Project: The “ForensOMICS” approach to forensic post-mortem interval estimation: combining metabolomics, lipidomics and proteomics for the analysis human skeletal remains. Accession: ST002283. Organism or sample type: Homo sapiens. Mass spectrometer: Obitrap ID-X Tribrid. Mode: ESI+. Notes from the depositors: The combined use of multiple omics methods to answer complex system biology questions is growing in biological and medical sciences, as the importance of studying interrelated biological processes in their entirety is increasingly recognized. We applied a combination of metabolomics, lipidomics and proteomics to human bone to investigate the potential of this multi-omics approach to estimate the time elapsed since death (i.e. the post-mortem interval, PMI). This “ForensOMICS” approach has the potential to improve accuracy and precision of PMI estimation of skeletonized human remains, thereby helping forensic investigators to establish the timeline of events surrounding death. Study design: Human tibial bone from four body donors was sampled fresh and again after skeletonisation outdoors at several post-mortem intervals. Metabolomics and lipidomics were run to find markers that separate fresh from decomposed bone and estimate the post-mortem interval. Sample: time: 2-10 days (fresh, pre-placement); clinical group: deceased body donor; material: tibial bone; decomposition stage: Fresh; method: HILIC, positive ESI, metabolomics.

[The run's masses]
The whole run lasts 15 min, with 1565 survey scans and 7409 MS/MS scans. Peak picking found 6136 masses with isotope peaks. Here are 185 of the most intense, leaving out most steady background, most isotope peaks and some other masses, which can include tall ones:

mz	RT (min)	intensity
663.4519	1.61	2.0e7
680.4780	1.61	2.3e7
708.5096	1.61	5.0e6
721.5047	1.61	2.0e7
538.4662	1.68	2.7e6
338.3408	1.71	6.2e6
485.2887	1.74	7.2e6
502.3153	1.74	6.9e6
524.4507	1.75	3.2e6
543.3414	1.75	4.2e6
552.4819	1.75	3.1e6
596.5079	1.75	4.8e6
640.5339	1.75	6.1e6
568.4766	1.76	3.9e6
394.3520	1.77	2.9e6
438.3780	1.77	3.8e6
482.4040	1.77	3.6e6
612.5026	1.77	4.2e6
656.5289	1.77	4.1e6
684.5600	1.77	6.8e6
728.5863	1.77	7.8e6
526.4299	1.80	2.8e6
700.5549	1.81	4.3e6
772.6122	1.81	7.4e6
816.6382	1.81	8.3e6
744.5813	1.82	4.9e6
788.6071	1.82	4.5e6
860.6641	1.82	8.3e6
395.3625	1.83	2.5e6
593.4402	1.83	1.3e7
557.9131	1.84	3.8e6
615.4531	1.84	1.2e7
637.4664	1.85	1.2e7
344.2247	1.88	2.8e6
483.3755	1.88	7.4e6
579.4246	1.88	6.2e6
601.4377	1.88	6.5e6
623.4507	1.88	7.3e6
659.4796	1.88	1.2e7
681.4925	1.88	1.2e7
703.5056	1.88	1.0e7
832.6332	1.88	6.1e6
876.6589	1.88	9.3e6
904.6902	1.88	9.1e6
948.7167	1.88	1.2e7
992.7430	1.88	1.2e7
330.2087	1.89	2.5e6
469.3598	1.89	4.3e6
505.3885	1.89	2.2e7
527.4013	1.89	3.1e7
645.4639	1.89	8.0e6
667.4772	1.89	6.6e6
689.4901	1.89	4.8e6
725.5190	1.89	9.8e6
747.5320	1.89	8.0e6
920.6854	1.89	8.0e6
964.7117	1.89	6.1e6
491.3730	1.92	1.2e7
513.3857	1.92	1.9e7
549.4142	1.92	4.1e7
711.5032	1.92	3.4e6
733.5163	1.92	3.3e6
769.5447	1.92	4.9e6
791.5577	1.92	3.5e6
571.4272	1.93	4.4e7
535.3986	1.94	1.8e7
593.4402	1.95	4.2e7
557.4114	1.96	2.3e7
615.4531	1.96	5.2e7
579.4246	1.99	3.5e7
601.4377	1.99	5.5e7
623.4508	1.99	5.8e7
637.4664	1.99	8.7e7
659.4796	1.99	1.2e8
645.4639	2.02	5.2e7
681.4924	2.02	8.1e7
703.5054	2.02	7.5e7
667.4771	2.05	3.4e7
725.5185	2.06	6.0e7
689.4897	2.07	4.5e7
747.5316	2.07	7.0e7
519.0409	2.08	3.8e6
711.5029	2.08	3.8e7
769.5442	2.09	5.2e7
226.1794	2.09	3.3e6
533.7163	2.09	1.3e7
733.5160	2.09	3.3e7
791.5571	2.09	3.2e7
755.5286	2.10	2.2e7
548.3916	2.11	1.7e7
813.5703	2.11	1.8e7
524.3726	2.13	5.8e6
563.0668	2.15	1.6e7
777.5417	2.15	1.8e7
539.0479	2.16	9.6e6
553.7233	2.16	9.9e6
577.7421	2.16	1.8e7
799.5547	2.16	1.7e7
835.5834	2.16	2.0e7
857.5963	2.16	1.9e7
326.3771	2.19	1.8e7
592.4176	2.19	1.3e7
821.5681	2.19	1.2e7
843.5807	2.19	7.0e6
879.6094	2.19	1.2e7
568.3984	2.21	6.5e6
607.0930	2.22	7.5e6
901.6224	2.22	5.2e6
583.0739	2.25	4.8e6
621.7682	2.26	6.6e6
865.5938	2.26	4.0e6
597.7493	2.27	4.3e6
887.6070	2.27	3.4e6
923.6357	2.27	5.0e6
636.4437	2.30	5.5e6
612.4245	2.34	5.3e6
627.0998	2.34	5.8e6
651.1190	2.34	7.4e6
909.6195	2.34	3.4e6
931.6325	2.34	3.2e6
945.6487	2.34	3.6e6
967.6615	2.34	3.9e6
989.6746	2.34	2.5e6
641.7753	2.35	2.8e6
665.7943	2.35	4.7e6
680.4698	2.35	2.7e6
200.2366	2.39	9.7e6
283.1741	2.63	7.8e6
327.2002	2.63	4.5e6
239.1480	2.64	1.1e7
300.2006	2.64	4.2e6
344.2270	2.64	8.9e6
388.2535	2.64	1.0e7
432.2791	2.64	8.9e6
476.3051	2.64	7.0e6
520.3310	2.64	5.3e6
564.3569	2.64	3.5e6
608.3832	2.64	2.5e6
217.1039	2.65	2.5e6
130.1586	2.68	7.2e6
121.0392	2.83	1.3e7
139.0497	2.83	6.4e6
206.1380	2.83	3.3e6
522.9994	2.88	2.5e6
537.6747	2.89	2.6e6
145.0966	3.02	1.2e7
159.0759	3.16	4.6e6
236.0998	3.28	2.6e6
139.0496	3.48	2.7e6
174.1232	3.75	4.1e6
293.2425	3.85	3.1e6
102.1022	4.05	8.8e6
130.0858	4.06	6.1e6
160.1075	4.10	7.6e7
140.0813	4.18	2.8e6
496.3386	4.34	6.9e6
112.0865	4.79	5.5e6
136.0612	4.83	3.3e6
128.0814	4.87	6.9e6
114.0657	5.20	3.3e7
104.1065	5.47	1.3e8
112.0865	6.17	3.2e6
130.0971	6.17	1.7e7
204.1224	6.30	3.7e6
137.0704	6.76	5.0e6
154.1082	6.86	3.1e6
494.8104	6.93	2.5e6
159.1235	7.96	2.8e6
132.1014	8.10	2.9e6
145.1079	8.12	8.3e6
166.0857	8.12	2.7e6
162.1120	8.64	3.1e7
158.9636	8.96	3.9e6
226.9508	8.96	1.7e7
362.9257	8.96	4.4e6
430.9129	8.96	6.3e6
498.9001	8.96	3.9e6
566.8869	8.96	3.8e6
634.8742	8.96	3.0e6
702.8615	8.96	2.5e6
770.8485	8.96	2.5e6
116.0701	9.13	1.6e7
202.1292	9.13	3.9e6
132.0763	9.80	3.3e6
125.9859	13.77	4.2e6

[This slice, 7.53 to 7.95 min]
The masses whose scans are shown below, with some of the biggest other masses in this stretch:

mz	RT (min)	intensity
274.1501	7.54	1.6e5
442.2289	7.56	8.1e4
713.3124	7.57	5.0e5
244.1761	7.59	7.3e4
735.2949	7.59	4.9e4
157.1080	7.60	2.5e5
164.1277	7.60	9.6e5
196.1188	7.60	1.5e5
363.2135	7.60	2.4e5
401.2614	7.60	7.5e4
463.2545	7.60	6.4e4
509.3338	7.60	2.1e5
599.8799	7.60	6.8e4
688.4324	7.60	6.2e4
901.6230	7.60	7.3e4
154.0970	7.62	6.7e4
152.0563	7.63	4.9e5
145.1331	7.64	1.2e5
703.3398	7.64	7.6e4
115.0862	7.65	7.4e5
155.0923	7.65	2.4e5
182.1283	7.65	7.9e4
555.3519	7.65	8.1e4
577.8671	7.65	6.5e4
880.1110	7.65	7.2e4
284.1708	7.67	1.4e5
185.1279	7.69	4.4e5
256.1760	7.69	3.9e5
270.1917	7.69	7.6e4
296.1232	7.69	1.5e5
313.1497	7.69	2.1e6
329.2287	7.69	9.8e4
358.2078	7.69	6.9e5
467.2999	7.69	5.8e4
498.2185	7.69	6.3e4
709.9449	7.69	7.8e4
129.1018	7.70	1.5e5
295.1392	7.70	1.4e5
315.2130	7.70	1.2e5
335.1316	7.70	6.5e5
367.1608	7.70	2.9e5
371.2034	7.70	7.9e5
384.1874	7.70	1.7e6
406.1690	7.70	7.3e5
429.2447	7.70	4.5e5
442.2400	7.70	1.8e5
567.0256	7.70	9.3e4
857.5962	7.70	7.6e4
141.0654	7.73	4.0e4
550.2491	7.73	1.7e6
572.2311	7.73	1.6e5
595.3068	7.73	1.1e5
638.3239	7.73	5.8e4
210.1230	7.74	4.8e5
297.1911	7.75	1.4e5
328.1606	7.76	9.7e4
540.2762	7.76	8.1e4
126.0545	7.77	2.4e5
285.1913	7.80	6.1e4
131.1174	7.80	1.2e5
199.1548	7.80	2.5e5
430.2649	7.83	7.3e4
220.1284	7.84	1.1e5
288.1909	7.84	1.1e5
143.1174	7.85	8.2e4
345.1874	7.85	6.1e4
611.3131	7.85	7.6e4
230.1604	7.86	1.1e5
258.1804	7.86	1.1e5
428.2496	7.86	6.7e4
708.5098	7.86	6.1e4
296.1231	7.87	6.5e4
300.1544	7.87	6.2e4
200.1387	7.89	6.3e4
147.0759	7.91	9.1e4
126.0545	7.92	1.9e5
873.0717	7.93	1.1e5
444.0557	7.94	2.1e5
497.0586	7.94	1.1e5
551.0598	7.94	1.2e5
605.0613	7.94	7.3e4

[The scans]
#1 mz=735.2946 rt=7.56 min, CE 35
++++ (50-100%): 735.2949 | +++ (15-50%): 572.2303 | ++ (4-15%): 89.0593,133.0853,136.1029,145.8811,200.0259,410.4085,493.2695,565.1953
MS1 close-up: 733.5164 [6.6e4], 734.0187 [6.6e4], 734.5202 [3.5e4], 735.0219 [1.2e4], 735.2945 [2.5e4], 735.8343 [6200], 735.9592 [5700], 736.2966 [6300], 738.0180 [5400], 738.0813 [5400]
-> No formula scored well. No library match.

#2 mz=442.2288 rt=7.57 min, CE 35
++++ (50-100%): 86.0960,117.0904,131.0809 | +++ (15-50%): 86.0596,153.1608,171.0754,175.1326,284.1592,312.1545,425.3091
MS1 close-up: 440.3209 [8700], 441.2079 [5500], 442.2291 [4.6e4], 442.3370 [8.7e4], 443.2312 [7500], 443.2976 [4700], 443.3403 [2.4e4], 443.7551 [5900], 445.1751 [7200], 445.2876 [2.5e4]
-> No formula scored well. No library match. The spectrum may be mixed.

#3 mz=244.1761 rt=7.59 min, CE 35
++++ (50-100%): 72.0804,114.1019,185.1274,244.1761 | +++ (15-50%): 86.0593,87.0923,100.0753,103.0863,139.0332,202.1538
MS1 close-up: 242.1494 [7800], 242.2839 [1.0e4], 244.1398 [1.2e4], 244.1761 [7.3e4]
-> Fragments: 185.1274 C9H17N2O2+, 114.1019 C5H12N3+. Ion formula probably C10H22N5O2+.
Ranked candidates for C10H21N5O2 [M+H]+:
- 0.14 N=C(N)NCCCCNC(=O)CCCC(N)=O (in silico)
- 0.86 none of these

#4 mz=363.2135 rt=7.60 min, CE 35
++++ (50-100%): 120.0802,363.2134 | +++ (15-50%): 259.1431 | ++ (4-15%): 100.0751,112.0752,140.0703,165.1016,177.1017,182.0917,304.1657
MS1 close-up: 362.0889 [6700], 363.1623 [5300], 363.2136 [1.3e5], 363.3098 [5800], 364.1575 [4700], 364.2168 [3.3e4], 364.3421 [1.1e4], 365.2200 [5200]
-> Assigned ions: 259.1431 C15H19N2O2+, 120.0802 C8H10N+. Ion C17H27N6O3+, likely [M+H]+ of C17H26N6O3; structure open.
Ranked candidates for C17H26N6O3 [M+H]+:
- 0.20 NC(=O)C(Cc1ccccc1)NC(=O)CNC(=O)CCCCN=C(N)N (in silico)
- 0.80 none of these

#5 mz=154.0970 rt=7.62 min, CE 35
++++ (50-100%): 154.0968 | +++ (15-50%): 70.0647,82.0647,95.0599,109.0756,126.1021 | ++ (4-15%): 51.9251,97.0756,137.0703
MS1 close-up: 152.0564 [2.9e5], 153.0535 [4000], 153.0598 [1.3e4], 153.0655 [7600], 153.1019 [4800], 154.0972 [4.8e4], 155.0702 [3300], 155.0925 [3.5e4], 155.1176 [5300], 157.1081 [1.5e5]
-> Peaks explained: 82.0647 C5H8N+, 70.0647 C4H8N+. Ion C7H12N3O+, likely [M+H]+ of C7H11N3O; structure open.

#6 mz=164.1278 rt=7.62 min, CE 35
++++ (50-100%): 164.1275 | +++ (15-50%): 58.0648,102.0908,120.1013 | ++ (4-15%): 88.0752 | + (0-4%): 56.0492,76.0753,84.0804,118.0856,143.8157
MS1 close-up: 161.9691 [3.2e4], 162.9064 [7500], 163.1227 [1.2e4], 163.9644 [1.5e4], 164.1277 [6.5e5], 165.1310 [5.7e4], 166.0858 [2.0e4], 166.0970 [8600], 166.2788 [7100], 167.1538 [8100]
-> Likely tris(2-hydroxyethyl)-methylazanium, C[N+](CCO)(CCO)CCO (C7H18NO3, [M]+). Class: Organonitrogen compounds.
Ranked candidates for C7H18NO3 [M]+:
- 0.75 tris(2-hydroxyethyl)-methylazanium, C[N+](CCO)(CCO)CCO
- 0.25 none of these

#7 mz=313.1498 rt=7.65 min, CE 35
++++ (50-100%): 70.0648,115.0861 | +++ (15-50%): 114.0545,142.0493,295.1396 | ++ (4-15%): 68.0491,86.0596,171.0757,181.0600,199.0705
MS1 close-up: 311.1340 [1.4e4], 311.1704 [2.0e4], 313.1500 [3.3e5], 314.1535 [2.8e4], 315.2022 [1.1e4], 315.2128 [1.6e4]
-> Composition C13H21N4O5+; not identified further. Class: Carboxylic acids and derivatives.

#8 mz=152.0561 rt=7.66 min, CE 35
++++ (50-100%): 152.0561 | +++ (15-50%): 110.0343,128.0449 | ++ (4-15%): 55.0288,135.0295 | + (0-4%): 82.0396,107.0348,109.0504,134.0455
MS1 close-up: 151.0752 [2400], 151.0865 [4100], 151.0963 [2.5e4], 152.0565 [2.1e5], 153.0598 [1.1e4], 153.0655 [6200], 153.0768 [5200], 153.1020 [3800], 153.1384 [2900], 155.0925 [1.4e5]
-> Assigned product ions: 135.0295 C5H3N4O+, 134.0455 C5H4N5+, 110.0343 C4H4N3O+, 107.0348 C4H3N4+, 82.0396 C3H4N3+, 55.0288 C2H3N2+. Composition C5H6N5O+; not identified further. Class: Imidazopyrimidines.

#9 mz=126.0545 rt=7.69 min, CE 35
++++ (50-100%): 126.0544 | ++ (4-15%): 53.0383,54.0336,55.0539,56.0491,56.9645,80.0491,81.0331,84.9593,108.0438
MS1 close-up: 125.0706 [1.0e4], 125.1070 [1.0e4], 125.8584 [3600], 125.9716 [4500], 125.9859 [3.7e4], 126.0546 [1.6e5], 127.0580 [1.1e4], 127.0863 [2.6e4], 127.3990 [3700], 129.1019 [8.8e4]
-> Neutral losses: H2O to 108.0438, CH3NO to 81.0331, CH2O2 to 80.0491. Fragments: 108.0438 C6H6NO+, 81.0331 C5H5O+, 80.0491 C5H6N+, 53.0383 C4H5+. Ion C6H8NO2+, likely [M+H]+ of C6H7NO2; structure open.
Ranked candidates for C6H7NO2 [M+H]+:
- 0.05 2-methyl-4H-1,4-oxazepin-5-one, CC1=CNC(=O)C=CO1
- 0.04 5-hydroxy-2-methyl-3H-pyridin-4-one, CC1=NC=C(O)C(=O)C1
- 0.03 5-hydroxy-6-methyl-3H-pyridin-4-one, CC1=C(O)C(=O)CC=N1
- 0.88 none of these

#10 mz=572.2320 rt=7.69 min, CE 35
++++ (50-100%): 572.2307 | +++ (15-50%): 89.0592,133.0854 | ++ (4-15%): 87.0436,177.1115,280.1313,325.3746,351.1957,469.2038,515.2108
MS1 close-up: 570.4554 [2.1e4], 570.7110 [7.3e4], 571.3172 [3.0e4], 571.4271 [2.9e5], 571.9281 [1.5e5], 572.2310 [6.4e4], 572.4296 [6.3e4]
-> Ion C25H35N5NaO9+, likely [M+Na]+ of C25H35N5O9; structure open. A better scan would help confirm this. The spectrum may be mixed.

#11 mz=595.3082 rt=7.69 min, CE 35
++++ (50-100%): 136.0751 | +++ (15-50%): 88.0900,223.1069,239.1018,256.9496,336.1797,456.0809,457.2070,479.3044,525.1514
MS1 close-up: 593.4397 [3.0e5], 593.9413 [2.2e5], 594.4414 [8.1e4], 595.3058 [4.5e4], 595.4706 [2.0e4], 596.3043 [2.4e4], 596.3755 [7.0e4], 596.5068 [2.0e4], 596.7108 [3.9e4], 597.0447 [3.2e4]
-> Ion C27H43N6O9+, likely [M+NH4]+ of C27H39N5O9; structure open. Class: Polypeptides. A better scan would help confirm this.

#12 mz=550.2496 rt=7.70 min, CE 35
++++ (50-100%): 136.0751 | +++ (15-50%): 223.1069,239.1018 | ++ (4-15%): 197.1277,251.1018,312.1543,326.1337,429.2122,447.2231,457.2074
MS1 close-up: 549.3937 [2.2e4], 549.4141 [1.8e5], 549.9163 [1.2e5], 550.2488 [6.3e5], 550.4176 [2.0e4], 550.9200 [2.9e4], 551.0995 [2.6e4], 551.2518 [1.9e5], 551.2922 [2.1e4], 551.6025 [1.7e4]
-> Appears at about the same time as scan 10, and together they fit one molecule, C25H35N5O9, as [M+Na]+ there and [M+H]+ here. The ion is then C25H36N5O9+.
Ranked candidates for C25H35N5O9 [M+H]+:
- 0.12 CC(C)CC(NC(=O)C1CCC(=O)N1)C(=O)NC(CO)C(=O)NC(Cc1ccc(O)cc1)C(=O)NCC(=O)O (in silico)
- 0.04 CCC(C)C(NC(=O)C1CCC(=O)N1)C(=O)NC(CO)C(=O)NC(Cc1ccc(O)cc1)C(=O)NCC(=O)O (in silico)
- 0.84 none of these

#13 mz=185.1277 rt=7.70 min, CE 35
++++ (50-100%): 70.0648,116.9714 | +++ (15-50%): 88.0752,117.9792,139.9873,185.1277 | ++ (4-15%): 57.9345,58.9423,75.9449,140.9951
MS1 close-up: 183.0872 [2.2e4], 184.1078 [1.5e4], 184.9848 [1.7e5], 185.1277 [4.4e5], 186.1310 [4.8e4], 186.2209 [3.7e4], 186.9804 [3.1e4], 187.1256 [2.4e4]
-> Assigned product ions: 88.0752 C4H10NO+, 70.0648 C4H8N+. Ion C9H17N2O2+, likely [M+H]+ of C9H16N2O2; structure open.

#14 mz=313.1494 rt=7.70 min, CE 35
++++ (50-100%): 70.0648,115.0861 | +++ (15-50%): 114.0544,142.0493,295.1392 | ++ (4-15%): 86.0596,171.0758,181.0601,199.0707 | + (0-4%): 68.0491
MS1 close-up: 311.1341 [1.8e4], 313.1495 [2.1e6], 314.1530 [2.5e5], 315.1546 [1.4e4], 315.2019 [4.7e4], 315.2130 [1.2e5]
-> Composition C13H21N4O5+; not identified further.

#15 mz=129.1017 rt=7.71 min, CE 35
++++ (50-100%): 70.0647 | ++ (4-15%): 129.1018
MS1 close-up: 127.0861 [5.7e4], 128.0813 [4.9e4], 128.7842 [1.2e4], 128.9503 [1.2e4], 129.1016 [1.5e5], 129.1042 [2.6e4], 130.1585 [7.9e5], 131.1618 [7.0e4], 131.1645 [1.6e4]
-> Composition C6H13N2O+; not identified further.
Ranked candidates for C6H12N2O [M+H]+:
- 0.14 N-pyrrolidin-3-ylacetamide, CC(=O)NC1CCNC1
- 0.03 3-(aziridin-1-yl)butanamide, CC(CC(N)=O)N1CC1
- 0.83 none of these

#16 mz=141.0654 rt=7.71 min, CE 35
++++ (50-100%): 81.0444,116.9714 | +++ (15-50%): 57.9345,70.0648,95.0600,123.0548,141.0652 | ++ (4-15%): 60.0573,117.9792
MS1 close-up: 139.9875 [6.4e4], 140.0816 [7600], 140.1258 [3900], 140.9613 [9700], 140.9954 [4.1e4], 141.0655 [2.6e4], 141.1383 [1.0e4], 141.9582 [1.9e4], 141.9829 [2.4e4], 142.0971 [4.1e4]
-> Neutral losses: H2O to 123.0548, C2H4O2 to 81.0444. Peaks explained: 123.0548 C6H7N2O+, 95.0600 C5H7N2+, 81.0444 C4H5N2+, 70.0648 C4H8N+. Composition C6H9N2O2+; not identified further. The spectrum may be mixed.

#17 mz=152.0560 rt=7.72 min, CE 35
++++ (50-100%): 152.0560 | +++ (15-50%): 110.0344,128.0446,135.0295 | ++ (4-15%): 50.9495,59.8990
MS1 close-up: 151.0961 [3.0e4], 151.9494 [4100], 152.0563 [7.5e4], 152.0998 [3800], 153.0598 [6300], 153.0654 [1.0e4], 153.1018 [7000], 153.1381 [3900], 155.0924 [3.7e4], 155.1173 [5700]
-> Assigned ions: 135.0295 C5H3N4O+, 110.0344 C4H4N3O+. Composition C5H6N5O+; not identified further.

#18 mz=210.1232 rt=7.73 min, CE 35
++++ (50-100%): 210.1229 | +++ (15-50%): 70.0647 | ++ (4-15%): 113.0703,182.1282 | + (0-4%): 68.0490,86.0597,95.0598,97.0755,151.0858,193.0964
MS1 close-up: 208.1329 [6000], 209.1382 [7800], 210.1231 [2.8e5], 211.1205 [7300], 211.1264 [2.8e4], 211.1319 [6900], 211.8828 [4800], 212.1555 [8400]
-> Ion C10H16N3O2+, likely [M+H]+ of C10H15N3O2; structure open.

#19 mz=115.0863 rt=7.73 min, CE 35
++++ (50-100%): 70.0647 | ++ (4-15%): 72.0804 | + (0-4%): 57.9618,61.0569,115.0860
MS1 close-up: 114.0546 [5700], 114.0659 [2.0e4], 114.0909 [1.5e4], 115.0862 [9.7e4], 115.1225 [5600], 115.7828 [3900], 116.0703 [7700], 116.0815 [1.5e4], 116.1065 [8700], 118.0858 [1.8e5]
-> Neutral losses: CH3NO to 70.0647. Ion C5H11N2O+, likely [M+H]+ of C5H10N2O; structure open.
Ranked candidates for C5H10N2O [M+H]+:
- 0.11 prolinamide, NC(=O)C1CCCN1
- 0.05 3-aminopiperidin-2-one, NC1CCCNC1=O
- 0.04 2-(methylamino)but-3-enamide, C=CC(NC)C(N)=O
- 0.80 none of these

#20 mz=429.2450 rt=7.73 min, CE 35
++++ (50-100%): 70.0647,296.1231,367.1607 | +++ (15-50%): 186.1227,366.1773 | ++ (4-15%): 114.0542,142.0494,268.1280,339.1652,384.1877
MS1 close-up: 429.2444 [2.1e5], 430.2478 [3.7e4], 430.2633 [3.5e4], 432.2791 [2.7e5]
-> Neutral losses: C2H7N to 384.1877. No formula scored well. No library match.

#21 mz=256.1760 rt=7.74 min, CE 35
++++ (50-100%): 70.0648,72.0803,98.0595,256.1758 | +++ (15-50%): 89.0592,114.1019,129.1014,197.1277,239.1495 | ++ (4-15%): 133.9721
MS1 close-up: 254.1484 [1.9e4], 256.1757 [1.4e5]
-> Ion C11H22N5O2+, likely [M+H]+ of C11H21N5O2; structure open. Class: Carboxylic acids and derivatives.
Ranked candidates for C11H21N5O2 [M+H]+:
- 0.34 NC(N)=NCCCCNC(=O)C1CCCN1C=O
- 0.66 none of these

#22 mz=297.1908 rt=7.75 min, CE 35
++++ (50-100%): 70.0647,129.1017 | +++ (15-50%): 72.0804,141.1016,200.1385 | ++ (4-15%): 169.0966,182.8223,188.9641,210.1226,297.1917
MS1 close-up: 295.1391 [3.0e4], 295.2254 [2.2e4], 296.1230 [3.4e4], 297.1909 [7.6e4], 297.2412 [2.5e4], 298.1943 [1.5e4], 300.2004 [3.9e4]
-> Assigned product ions: 129.1017 C6H13N2O+, 70.0647 C4H8N+. Ion C14H25N4O3+, likely [M+H]+ of C14H24N4O3; structure open. Class: Carboxylic acids and derivatives.

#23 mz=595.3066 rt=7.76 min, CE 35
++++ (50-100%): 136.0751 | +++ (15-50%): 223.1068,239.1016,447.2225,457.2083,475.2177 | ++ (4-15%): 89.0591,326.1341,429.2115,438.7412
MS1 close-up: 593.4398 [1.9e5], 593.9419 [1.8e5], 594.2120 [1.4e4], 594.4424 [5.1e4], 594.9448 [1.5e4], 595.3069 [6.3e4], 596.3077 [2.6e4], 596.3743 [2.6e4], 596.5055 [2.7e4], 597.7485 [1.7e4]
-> Ion C27H43N6O9+, likely [M+NH4]+ of C27H39N5O9; structure open.

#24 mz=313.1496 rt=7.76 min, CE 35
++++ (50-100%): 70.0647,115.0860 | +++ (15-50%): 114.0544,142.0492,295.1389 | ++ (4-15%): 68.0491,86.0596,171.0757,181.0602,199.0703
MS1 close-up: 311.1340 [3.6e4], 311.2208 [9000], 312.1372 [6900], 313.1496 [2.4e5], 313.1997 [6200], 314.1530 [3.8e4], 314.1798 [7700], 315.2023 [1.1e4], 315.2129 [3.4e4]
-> Composition C13H21N4O5+; not identified further.

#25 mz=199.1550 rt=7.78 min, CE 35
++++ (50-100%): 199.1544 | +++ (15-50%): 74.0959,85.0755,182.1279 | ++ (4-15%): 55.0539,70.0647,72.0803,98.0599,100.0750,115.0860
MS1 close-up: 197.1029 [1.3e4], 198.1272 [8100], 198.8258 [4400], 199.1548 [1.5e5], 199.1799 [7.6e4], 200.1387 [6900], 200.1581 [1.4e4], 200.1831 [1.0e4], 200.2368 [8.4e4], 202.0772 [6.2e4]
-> Ion C9H19N4O+, likely [M+H]+ of C9H18N4O; structure open.

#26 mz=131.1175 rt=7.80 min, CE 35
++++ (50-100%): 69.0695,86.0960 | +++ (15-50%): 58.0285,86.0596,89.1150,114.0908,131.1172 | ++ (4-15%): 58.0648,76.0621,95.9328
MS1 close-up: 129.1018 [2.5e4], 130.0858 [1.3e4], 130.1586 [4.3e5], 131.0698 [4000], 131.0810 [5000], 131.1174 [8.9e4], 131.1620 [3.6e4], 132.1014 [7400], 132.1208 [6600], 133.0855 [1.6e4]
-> Ion C6H15N2O+, likely [M+H]+ of C6H14N2O; structure open. Class: Carboxylic acids and derivatives.
Ranked candidates for C6H14N2O [M+H]+:
- 0.34 N-(5-aminopentyl)formamide, NCCCCCNC=O
- 0.66 none of these

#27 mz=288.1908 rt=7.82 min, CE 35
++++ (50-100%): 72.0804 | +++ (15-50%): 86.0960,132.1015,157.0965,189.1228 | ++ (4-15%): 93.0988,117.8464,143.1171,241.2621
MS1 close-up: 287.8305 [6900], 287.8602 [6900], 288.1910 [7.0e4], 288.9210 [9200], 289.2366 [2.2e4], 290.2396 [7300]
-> Fragment formulas: 189.1228 C8H17N2O3+, 157.0965 C7H13N2O2+, 86.0960 C5H12N+, 72.0804 C4H10N+. Ion C13H26N3O4+, likely [M+H]+ of C13H25N3O4; structure open.
Ranked candidates for C13H25N3O4 [M+H]+:
- 0.36 Val-Gly-Ile, CCC(C)C(NC(=O)CNC(=O)C(N)C(C)C)C(=O)O
- 0.09 Val-Gly-Leu, CC(C)CC(NC(=O)CNC(=O)C(N)C(C)C)C(=O)O
- 0.55 none of these

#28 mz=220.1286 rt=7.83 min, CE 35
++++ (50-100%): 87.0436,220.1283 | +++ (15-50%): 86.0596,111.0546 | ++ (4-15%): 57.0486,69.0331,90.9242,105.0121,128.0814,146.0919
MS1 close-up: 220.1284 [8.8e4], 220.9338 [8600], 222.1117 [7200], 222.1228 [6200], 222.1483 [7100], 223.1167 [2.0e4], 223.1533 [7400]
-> Ion C8H18N3O4+, likely [M+H]+ of C8H17N3O4; structure open.
Ranked candidates for C8H17N3O4 [M+H]+:
- 0.19 NC(N)=NCCCC(=O)OCC(O)CO (in silico)
- 0.04 NC(N)=NCCCC(=O)OC(CO)CO (in silico)
- 0.77 none of these

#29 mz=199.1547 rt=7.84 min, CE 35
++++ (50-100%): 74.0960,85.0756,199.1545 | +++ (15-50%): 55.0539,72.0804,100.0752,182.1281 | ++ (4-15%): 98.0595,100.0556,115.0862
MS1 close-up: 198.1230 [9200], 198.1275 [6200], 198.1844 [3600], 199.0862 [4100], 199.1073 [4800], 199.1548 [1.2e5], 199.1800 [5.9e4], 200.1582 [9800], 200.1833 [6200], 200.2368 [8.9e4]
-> Ion C9H19N4O+, likely [M+H]+ of C9H18N4O; structure open.

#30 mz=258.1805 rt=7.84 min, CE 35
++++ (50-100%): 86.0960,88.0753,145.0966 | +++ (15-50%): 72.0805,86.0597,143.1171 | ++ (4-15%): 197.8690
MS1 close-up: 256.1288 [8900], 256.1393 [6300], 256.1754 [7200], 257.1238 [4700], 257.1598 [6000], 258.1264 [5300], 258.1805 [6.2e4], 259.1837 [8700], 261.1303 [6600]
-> Assigned product ions: 145.0966 C6H13N2O2+, 143.1171 C7H15N2O+, 88.0753 C4H10NO+, 86.0960 C5H12N+. Ion C12H24N3O3+, likely [M+H]+ of C12H23N3O3; structure open. Class: Carboxylic acids and derivatives.
Ranked candidates for C12H23N3O3 [M+H]+:
- 0.14 CC(C)CC(N)C(=O)NCC(=O)N1CCOCC1 (in silico)
- 0.04 2-amino-3-methyl-N-(2-morpholin-4-yl-2-oxoethyl)pentanamide, CCC(C)C(N)C(=O)NCC(=O)N1CCOCC1
- 0.82 none of these

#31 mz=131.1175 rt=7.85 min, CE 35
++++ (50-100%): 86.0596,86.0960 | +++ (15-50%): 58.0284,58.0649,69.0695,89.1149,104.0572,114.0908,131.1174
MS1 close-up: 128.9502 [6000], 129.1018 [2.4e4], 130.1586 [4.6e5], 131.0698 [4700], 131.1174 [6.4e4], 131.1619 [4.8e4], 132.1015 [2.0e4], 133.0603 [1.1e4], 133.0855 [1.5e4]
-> Ion C6H15N2O+, likely [M+H]+ of C6H14N2O; structure open. Class: Carboxylic acids and derivatives.
Ranked candidates for C6H14N2O [M+H]+:
- 0.34 N-(5-aminopentyl)formamide, NCCCCCNC=O
- 0.66 none of these

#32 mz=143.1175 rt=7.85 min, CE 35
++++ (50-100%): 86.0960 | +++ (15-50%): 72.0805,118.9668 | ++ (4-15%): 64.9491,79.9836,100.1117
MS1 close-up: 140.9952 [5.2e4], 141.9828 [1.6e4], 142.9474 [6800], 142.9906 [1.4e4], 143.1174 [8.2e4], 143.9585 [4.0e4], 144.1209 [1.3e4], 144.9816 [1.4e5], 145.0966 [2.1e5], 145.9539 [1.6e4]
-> Appears at about the same time as scan 27, which has this ion among its fragments, so it may be a piece broken off in the ion source. From this scan alone: Fragments: 100.1117 C6H14N+, 86.0960 C5H12N+, 72.0805 C4H10N+. Composition C7H15N2O+; not identified further. May be an in-source fragment.

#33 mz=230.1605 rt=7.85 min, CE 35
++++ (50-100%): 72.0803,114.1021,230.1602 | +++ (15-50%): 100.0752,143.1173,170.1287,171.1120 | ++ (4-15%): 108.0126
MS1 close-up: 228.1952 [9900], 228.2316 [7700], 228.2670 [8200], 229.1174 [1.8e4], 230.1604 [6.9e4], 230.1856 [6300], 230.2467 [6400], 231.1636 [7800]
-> Ion C9H20N5O2+, likely [M+H]+ of C9H19N5O2; structure open.
Ranked candidates for C9H19N5O2 [M+H]+:
- 0.16 CC(NC=O)C(=O)NCCCCNC(=N)N (in silico)
- 0.84 none of these

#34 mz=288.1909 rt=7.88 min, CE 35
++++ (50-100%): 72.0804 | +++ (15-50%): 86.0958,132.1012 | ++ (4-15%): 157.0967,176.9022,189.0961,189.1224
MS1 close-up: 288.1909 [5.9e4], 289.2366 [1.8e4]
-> Ion C13H26N3O4+, likely [M+H]+ of C13H25N3O4; structure open. Class: Polypeptides.
Ranked candidates for C13H25N3O4 [M+H]+:
- 0.36 Val-Gly-Ile, CCC(C)C(NC(=O)CNC(=O)C(N)C(C)C)C(=O)O
- 0.09 Val-Gly-Leu, CC(C)CC(NC(=O)CNC(=O)C(N)C(C)C)C(=O)O
- 0.55 none of these

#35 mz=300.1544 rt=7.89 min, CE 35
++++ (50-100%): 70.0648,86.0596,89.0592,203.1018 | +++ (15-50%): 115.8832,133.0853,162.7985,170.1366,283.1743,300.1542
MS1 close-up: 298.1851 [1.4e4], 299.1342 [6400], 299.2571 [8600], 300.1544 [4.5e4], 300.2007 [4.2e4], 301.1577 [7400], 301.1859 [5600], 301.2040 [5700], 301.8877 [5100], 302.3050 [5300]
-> Ion C13H22N3O5+, likely [M+H]+ of C13H21N3O5; structure open.

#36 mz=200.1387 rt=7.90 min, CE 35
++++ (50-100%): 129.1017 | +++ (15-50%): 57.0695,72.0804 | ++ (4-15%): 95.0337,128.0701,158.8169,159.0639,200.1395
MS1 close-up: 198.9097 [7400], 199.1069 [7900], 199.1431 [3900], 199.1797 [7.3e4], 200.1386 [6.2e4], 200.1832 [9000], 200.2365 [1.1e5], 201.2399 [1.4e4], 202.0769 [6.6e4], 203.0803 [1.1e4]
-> Composition C9H18N3O2+; not identified further.

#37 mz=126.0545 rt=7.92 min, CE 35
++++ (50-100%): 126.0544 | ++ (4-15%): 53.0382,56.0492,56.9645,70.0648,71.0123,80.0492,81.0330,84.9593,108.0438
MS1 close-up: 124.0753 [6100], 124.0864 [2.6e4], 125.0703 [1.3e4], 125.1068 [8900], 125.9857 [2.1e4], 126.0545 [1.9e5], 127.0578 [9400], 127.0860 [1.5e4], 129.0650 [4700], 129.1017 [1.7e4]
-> Ion C6H8NO2+, likely [M+H]+ of C6H7NO2; structure open.
Ranked candidates for C6H7NO2 [M+H]+:
- 0.09 7-methyl-4H-1,4-oxazepin-5-one, CC1=CC(=O)NC=CO1
- 0.06 2-methyl-4H-1,4-oxazepin-5-one, CC1=CNC(=O)C=CO1
- 0.04 Cc1occc(=O)c1N (in silico)
- 0.03 2-methyl-1,4-oxazepin-6-ol, CC1=CN=CC(O)=CO1
- 0.03 Cc1c(N)occc1=O (in silico)
- 0.75 none of these

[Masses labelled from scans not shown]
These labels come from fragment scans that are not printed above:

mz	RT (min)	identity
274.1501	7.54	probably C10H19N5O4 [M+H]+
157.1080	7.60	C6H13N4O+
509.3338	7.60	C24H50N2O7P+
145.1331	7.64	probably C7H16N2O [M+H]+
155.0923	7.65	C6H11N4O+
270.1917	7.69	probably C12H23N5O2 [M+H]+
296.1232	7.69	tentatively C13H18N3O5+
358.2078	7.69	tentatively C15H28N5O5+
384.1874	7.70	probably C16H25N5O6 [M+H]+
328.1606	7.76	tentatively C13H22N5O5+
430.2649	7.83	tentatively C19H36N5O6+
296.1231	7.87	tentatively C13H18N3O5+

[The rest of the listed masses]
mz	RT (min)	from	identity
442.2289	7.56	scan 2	no label
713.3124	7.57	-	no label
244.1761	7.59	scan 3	tentatively C10H22N5O2+
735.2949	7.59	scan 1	no label
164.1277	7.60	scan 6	likely tris(2-hydroxyethyl)-methylazanium, C7H18NO3 [M]+, usually a lab contaminant
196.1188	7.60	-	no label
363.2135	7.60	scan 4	probably C17H26N6O3 [M+H]+
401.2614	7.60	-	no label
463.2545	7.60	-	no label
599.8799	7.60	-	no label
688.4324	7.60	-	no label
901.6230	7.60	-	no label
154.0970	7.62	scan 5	probably C7H11N3O [M+H]+
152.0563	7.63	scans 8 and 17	C5H6N5O+
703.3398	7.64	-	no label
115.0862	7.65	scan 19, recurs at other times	probably C5H10N2O [M+H]+ (perhaps background, or a peak's tail)
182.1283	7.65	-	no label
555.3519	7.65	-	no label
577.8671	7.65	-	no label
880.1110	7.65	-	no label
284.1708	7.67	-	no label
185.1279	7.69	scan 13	probably C9H16N2O2 [M+H]+
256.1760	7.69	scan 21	probably C11H21N5O2 [M+H]+
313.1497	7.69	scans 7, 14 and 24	C13H21N4O5+, which with 335.1316 and 295.1392 fits [M+H]+ of C13H20N4O5
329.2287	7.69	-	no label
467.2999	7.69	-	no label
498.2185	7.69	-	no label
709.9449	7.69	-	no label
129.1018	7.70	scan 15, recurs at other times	C6H13N2O+ (perhaps background, or a peak's tail)
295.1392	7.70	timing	probably [M+H-H2O]+ of the molecule that gives 313.1497 (C13H20N4O5)
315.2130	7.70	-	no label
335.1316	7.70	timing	probably [M+Na]+ of the molecule that gives 313.1497 (C13H20N4O5)
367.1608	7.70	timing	probably [M+H-NH3]+ of the molecule that gives 384.1874 (C16H25N5O6)
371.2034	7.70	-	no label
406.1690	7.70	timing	probably [M+Na]+ of the molecule that gives 384.1874 (C16H25N5O6)
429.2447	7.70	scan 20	no label
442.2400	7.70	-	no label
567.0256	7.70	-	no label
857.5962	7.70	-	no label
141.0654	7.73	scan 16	C6H9N2O2+ (the spectrum may be mixed)
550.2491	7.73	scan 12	probably C25H35N5O9 [M+H]+
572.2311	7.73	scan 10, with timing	probably [M+Na]+ of the molecule that gives 550.2491 (C25H35N5O9)
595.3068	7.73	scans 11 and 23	probably C27H39N5O9 [M+NH4]+
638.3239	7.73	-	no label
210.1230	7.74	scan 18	probably C10H15N3O2 [M+H]+
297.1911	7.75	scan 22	probably C14H24N4O3 [M+H]+
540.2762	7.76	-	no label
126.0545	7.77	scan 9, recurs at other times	probably C6H7NO2 [M+H]+ (perhaps background, or a peak's tail)
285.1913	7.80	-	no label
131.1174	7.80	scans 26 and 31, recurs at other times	probably C6H14N2O [M+H]+ (perhaps background, or a peak's tail)
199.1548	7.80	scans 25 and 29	probably C9H18N4O [M+H]+
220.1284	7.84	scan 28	probably C8H17N3O4 [M+H]+
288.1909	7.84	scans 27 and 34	probably C13H25N3O4 [M+H]+
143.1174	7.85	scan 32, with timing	C7H15N2O+, probably an in-source fragment of the molecule that gives 230.1604 (C9H19N5O2)
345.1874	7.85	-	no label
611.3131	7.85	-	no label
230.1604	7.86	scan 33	probably C9H19N5O2 [M+H]+
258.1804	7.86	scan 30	probably C12H23N3O3 [M+H]+
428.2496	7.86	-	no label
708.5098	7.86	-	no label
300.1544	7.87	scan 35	probably C13H21N3O5 [M+H]+
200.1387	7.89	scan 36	C9H18N3O2+
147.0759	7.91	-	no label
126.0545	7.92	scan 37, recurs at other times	probably C6H7NO2 [M+H]+ (perhaps background, or a peak's tail)
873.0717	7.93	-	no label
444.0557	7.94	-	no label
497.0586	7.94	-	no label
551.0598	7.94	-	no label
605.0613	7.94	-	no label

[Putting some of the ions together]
- At 7.69 min, 3 masses probably come from one molecule, C13H20N4O5: 313.1497 [M+H]+, 335.1316 [M+Na]+ and 295.1392 [M+H-H2O]+.
- At 7.70 min, 3 masses probably come from one molecule, C16H25N5O6: 384.1874 [M+H]+, 406.1690 [M+Na]+ and 367.1608 [M+H-NH3]+.
- At 7.73 min, 2 masses probably come from one molecule, C25H35N5O9: 550.2491 [M+H]+ and 572.2311 [M+Na]+.
- At 7.86 min, 2 masses probably come from one molecule, C9H19N5O2: 230.1604 [M+H]+ and 143.1174 fragment.